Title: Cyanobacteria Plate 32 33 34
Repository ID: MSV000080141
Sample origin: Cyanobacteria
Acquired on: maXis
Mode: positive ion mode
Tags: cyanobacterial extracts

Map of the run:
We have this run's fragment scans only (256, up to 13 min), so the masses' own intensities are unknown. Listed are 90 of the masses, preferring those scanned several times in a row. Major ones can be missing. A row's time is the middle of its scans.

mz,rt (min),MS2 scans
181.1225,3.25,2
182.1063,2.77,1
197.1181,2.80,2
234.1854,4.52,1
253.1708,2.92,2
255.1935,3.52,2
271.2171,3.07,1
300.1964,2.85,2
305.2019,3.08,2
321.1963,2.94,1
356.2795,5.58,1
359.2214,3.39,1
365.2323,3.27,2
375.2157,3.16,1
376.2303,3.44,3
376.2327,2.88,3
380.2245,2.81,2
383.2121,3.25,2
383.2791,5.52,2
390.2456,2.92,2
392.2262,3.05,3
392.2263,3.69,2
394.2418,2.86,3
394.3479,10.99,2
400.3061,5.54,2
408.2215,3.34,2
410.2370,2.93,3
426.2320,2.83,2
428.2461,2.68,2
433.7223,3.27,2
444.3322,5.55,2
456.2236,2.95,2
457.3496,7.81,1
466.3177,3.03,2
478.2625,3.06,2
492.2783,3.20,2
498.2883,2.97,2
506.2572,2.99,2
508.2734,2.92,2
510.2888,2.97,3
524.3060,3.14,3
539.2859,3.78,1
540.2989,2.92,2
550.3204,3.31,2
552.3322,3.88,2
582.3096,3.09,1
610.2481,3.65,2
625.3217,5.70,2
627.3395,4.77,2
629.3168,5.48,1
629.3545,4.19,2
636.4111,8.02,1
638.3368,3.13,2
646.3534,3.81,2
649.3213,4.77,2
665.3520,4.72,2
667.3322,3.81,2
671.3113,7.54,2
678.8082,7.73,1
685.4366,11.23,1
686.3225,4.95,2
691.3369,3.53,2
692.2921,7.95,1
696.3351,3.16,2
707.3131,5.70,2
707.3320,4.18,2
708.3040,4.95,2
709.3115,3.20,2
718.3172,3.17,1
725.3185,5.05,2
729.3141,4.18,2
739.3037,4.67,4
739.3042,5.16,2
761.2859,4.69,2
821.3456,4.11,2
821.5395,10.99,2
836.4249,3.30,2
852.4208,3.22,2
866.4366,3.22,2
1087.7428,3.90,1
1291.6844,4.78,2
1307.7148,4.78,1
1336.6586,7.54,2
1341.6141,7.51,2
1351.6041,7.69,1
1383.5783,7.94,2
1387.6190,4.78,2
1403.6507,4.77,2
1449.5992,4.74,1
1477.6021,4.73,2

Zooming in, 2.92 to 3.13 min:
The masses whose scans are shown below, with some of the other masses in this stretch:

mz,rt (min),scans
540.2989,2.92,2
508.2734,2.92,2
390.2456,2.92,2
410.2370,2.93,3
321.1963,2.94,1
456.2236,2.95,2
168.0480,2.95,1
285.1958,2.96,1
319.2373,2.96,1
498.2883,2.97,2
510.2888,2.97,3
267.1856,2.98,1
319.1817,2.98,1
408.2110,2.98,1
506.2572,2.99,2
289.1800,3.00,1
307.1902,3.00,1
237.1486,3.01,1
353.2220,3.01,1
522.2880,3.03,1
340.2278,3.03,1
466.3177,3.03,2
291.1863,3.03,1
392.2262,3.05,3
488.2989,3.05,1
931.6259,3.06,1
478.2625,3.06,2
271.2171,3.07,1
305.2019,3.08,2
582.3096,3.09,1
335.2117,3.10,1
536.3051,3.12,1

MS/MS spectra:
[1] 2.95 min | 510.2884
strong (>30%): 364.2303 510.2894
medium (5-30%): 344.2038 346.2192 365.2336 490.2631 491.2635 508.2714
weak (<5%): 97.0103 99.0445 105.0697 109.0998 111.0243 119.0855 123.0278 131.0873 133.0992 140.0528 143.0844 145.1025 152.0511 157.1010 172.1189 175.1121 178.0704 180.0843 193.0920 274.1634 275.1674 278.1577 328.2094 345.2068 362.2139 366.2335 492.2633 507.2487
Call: Precursor loses C6H10O4 to 364.2303. Small ions: 157.1010 C12H13+, 119.0855 C9H11+, 105.0697 C8H9+, 99.0445 C5H7O2+. Tentative formulas, best first: C27H44NO6S+ 0.40. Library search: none.

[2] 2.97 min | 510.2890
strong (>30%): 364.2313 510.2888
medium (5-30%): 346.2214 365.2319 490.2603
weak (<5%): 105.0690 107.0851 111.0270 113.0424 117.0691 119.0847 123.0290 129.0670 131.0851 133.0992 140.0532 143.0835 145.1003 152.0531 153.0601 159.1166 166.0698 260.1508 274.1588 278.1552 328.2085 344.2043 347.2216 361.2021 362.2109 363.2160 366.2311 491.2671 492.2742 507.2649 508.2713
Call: Precursor loses C6H10O4 to 364.2313. Tentative formulas, best first: C27H44NO6S+ 0.61. Under C27H44NO6S+: fragments: 366.2311 C17H36NO5S+, 364.2313 C21H34NO2S+, 362.2109 C24H28NO2+, 347.2216 C21H31O4+, 328.2085 C21H30NS+, 278.1552 C19H20NO+, 274.1588 C20H20N+, 260.1508 C12H22NO5+, 166.0698 C5H12NO5+, 159.1166 C12H15+, 152.0531 C8H10NS+, 145.1003 C11H13+, 140.0532 C7H10NS+, 131.0851 C10H11+, 123.0290 C3H7O5+, 119.0847 C9H11+, 117.0691 C9H9+, 111.0270 C6H7S+, 107.0851 C8H11+, 105.0690 C8H9+. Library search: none.

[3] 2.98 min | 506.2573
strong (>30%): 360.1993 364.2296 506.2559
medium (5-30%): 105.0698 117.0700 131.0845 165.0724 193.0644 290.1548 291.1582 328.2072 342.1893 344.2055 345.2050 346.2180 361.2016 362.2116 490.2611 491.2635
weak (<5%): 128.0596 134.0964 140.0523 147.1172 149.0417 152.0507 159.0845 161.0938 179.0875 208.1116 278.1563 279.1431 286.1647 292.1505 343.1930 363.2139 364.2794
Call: Precursor loses C6H10O4 to 360.1993, C6H10O5 to 344.2055. Small ions: 117.0700 C9H9+, 105.0698 C8H9+. Tentative formulas, best first: C27H40NO6S+ 0.26. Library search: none.

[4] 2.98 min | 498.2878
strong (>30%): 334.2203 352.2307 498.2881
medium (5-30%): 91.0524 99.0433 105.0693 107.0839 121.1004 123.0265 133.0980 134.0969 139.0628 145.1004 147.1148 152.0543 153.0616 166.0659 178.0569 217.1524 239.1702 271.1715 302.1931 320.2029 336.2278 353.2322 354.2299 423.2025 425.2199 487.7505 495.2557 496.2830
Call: Precursor loses C6H10O4 to 352.2307. Small ions: 145.1004 C11H13+, 134.0969 C9H12N+, 121.1004 C9H13+, 105.0693 C8H9+. No confident formula. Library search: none.

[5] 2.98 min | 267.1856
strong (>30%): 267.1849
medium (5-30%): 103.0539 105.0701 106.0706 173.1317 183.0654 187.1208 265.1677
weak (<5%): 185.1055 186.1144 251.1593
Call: Ion C18H23N2+, likely [M+H]+ of C18H22N2; structure open. (p = 0.88).
Fragment ions:
- m/z 267.1849 C18H23N2+ (precursor)
- m/z 186.1144 C12H14N2+•
- m/z 173.1317 C13H17+ (loss of C5H6N2)
- m/z 105.0701 C8H9+
- m/z 103.0539 C8H7+

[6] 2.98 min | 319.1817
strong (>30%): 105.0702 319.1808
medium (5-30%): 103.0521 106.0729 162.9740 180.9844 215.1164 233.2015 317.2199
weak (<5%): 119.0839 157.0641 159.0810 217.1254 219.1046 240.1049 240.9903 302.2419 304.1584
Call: Ion C21H23N2O+, likely [M+H]+ of C21H22N2O; structure open. This scan alone may not settle the call. (p = 0.76).
Fragment ions:
- m/z 319.1808 C21H23N2O+ (precursor)
- m/z 215.1164 C13H15N2O+
- m/z 159.0810 C11H11O+
- m/z 157.0641 C11H9O+
- m/z 105.0702 C8H9+

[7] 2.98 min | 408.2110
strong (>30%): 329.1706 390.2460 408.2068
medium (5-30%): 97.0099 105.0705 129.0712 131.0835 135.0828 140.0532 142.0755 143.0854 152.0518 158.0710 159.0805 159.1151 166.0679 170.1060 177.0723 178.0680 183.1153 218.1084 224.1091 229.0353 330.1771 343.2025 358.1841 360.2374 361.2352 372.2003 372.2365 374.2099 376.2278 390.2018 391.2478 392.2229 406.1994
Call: Precursor loses H2O to 390.2018. Small ions: 143.0854 C11H11+, 105.0705 C8H9+. No confident formula. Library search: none.

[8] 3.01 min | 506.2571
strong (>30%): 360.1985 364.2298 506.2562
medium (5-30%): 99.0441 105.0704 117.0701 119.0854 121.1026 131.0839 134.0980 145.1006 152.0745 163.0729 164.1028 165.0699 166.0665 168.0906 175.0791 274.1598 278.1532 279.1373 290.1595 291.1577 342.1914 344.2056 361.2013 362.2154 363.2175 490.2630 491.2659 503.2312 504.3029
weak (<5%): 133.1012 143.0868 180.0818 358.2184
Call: Tentative composition C27H40NO6S+. This ion alone may not settle the call. (p = 0.59).
Fragment ions:
- m/z 506.2562 C27H40NO6S+ (precursor)
- m/z 364.2298 C21H34NO2S+
- m/z 362.2154 C21H32NO2S+
- m/z 360.1985 C21H30NO2S+
- m/z 342.1914 C17H28NO6+
- m/z 291.1577 C17H23O4+
- m/z 290.1595 C13H24NO6+
- m/z 279.1373 C19H19O2+
- m/z 278.1532 C19H20NO+
- m/z 274.1598 C20H20N+
- m/z 175.0791 C8H15O2S+
- m/z 165.0699 C13H9+
- m/z 152.0745 C5H14NO2S+
- m/z 145.1006 C11H13+
- m/z 133.1012 C10H13+
- m/z 119.0854 C9H11+
- m/z 117.0701 C9H9+
- m/z 105.0704 C8H9+
- m/z 99.0441 C5H7O2+

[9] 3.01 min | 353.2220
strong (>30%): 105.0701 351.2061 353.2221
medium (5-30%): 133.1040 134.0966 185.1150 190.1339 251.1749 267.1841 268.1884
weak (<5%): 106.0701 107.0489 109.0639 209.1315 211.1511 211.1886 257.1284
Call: Tentative formulas, best first: C22H29N2O2+ 0.76. The first would be C22H28N2O2 as [M+H]+. Under C22H29N2O2+: assigned ions: 267.1841 C18H23N2+, 257.1284 C15H17N2O2+, 251.1749 C14H23N2O2+, 209.1315 C16H17+, 134.0966 C9H12N+, 109.0639 C7H9O+, 107.0489 C7H7O+, 105.0701 C8H9+. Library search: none.

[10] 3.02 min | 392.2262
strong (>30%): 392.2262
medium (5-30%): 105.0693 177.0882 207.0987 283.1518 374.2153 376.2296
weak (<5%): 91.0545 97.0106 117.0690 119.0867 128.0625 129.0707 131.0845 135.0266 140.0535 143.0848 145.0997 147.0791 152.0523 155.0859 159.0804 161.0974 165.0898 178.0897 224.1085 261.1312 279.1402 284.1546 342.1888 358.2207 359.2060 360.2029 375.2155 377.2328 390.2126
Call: Precursor loses H2O to 374.2153. Small ions: 155.0859 C12H11+, 143.0848 C11H11+, 129.0707 C10H9+, 105.0693 C8H9+, 91.0545 C7H7+. No confident formula. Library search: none.

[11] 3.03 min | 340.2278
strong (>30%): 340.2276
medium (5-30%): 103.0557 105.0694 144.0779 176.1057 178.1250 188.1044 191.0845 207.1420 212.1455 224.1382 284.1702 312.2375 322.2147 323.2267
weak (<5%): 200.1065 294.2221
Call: Tentative composition C22H30NO2+.

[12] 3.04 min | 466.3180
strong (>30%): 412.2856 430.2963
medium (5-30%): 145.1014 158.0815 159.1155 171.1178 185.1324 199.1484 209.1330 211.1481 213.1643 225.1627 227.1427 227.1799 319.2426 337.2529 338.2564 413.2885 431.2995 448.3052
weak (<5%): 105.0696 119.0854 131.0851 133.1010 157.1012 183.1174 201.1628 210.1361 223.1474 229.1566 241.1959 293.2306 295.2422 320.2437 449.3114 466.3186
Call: glycocholic acid, C26H43NO6, [M+H]+, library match (level 2). SMILES CC(CCC(=O)NCC(=O)O)C1CCC2C3C(O)CC4CC(O)CCC4(C)C3CC(O)C12C.
Fragment ions:
- m/z 466.3186 C26H44NO6+ (precursor)
- m/z 448.3052 C26H42NO5+ (loss of H2O)
- m/z 430.2963 C26H40NO4+ (loss of 2 H2O)
- m/z 412.2856 C26H38NO3+ (loss of 3 H2O)
- m/z 337.2529 C24H33O+
- m/z 319.2426 C24H31+
- m/z 293.2306 C15H33O5+
- m/z 241.1959 C18H25+
- m/z 227.1799 C17H23+
- m/z 227.1427 C16H19O+
- m/z 225.1627 C17H21+
- m/z 223.1474 C17H19+
- m/z 213.1643 C16H21+
- m/z 211.1481 C16H19+
- m/z 209.1330 C16H17+
- m/z 201.1628 C15H21+
- m/z 199.1484 C15H19+
- m/z 185.1324 C14H17+
- m/z 183.1174 C14H15+
- m/z 171.1178 C13H15+
- m/z 158.0815 C7H12NO3+ (piece *C(C)CCC(=O)NCC(=O)O)
- m/z 157.1012 C12H13+

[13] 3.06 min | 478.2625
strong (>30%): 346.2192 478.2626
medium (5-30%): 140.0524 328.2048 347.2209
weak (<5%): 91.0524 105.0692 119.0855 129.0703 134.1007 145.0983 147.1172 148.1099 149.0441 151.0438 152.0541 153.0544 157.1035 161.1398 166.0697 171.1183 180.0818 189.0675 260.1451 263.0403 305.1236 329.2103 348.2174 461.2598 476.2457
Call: Tentative composition C26H40NO5S+. (p = 0.81).
Fragment ions:
- m/z 478.2626 C26H40NO5S+ (precursor)
- m/z 348.2174 C20H30NO4+
- m/z 346.2192 C21H32NOS+
- m/z 329.2103 C21H29O3+
- m/z 328.2048 C24H26N+
- m/z 260.1451 C16H22NS+
- m/z 157.1035 C9H17S+
- m/z 153.0544 C8H9O3+
- m/z 149.0441 C5H9O5+
- m/z 147.1172 C11H15+
- m/z 140.0524 C7H10NS+
- m/z 134.1007 C6H16NS+
- m/z 129.0703 C10H9+
- m/z 119.0855 C9H11+
- m/z 105.0692 C8H9+

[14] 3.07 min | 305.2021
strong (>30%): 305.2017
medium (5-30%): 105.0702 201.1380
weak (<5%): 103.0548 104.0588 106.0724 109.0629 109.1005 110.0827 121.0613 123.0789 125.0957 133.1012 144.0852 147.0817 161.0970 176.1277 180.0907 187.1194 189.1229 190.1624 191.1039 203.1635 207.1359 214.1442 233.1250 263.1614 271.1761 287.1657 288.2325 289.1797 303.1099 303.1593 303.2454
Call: Ion C21H25N2+, likely [M+H]+ of C21H24N2; structure open. (p = 0.90).
Fragment ions:
- m/z 305.2017 C21H25N2+ (precursor)
- m/z 201.1380 C13H17N2+
- m/z 133.1012 C10H13+
- m/z 109.1005 C8H13+
- m/z 105.0702 C8H9+
- m/z 103.0548 C8H7+

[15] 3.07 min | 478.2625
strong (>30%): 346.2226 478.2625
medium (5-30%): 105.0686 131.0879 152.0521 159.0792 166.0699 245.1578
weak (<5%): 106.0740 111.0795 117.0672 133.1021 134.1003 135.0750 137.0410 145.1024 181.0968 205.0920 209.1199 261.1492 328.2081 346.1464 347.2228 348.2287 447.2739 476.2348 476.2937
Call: Tentative composition C26H40NO5S+.

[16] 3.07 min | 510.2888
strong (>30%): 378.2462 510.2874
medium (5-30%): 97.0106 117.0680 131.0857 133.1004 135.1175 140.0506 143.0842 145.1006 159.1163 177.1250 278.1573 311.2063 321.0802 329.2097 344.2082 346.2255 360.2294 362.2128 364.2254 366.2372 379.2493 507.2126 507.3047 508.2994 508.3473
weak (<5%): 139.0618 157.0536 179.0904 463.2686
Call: Precursor loses C5H8O4 to 378.2462. Small ions: 159.1163 C12H15+, 145.1006 C11H13+, 135.1175 C10H15+, 133.1004 C10H13+, 131.0857 C10H11+. No confident formula. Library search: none.

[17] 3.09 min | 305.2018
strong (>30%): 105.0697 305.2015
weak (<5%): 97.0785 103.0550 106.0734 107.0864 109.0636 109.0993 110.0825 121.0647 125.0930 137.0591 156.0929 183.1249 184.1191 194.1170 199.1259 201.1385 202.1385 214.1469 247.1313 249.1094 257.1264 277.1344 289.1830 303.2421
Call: Ion C21H25N2+, likely [M+H]+ of C21H24N2; structure open. (p = 0.90).
Fragment ions:
- m/z 305.2015 C21H25N2+ (precursor)
- m/z 201.1385 C13H17N2+
- m/z 107.0864 C8H11+
- m/z 105.0697 C8H9+
- m/z 103.0550 C8H7+

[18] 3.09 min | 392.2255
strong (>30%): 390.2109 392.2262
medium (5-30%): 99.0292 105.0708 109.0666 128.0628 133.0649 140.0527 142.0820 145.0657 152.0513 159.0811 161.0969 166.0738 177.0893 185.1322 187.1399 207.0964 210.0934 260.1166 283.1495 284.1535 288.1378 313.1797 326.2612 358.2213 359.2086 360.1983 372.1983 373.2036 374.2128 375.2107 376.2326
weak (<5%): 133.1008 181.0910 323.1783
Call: Precursor loses H2O to 374.2128, CH4O to 360.1983. Small ions: 133.1008 C10H13+, 105.0708 C8H9+. No confident formula. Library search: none.

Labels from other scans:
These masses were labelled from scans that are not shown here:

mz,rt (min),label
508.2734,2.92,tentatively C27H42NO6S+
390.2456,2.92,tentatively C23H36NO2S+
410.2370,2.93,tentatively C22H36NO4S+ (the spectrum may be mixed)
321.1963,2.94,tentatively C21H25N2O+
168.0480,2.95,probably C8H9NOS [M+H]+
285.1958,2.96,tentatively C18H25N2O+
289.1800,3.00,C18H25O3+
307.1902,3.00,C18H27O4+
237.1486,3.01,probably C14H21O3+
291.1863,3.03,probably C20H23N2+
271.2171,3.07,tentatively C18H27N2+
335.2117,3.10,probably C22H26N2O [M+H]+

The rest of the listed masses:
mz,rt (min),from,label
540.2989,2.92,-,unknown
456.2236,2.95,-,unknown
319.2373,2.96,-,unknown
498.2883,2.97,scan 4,unknown
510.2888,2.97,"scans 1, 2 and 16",unknown
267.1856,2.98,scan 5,probably C18H22N2 [M+H]+
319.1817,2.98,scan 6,probably C21H22N2O [M+H]+
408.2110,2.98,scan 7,unknown
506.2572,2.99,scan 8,tentatively C27H40NO6S+
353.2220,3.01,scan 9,unknown
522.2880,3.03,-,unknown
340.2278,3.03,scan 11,tentatively C22H30NO2+
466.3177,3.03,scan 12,"putatively glycocholic acid, C26H43NO6 [M+H]+"
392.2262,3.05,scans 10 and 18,unknown
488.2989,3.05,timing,probably [M+Na]+ of the molecule that gives 466.3177 (putatively glycocholic acid)
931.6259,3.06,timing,probably [2M+H]+ of the molecule that gives 466.3177 (putatively glycocholic acid)
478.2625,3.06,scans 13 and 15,tentatively C26H40NO5S+
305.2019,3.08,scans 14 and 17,probably C21H24N2 [M+H]+
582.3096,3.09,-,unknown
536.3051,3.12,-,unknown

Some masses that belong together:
- At 3.03 min, 3 masses probably come from one molecule, putatively glycocholic acid (C26H43NO6): 466.3177 [M+H]+, 488.2989 [M+Na]+ and 931.6259 [2M+H]+.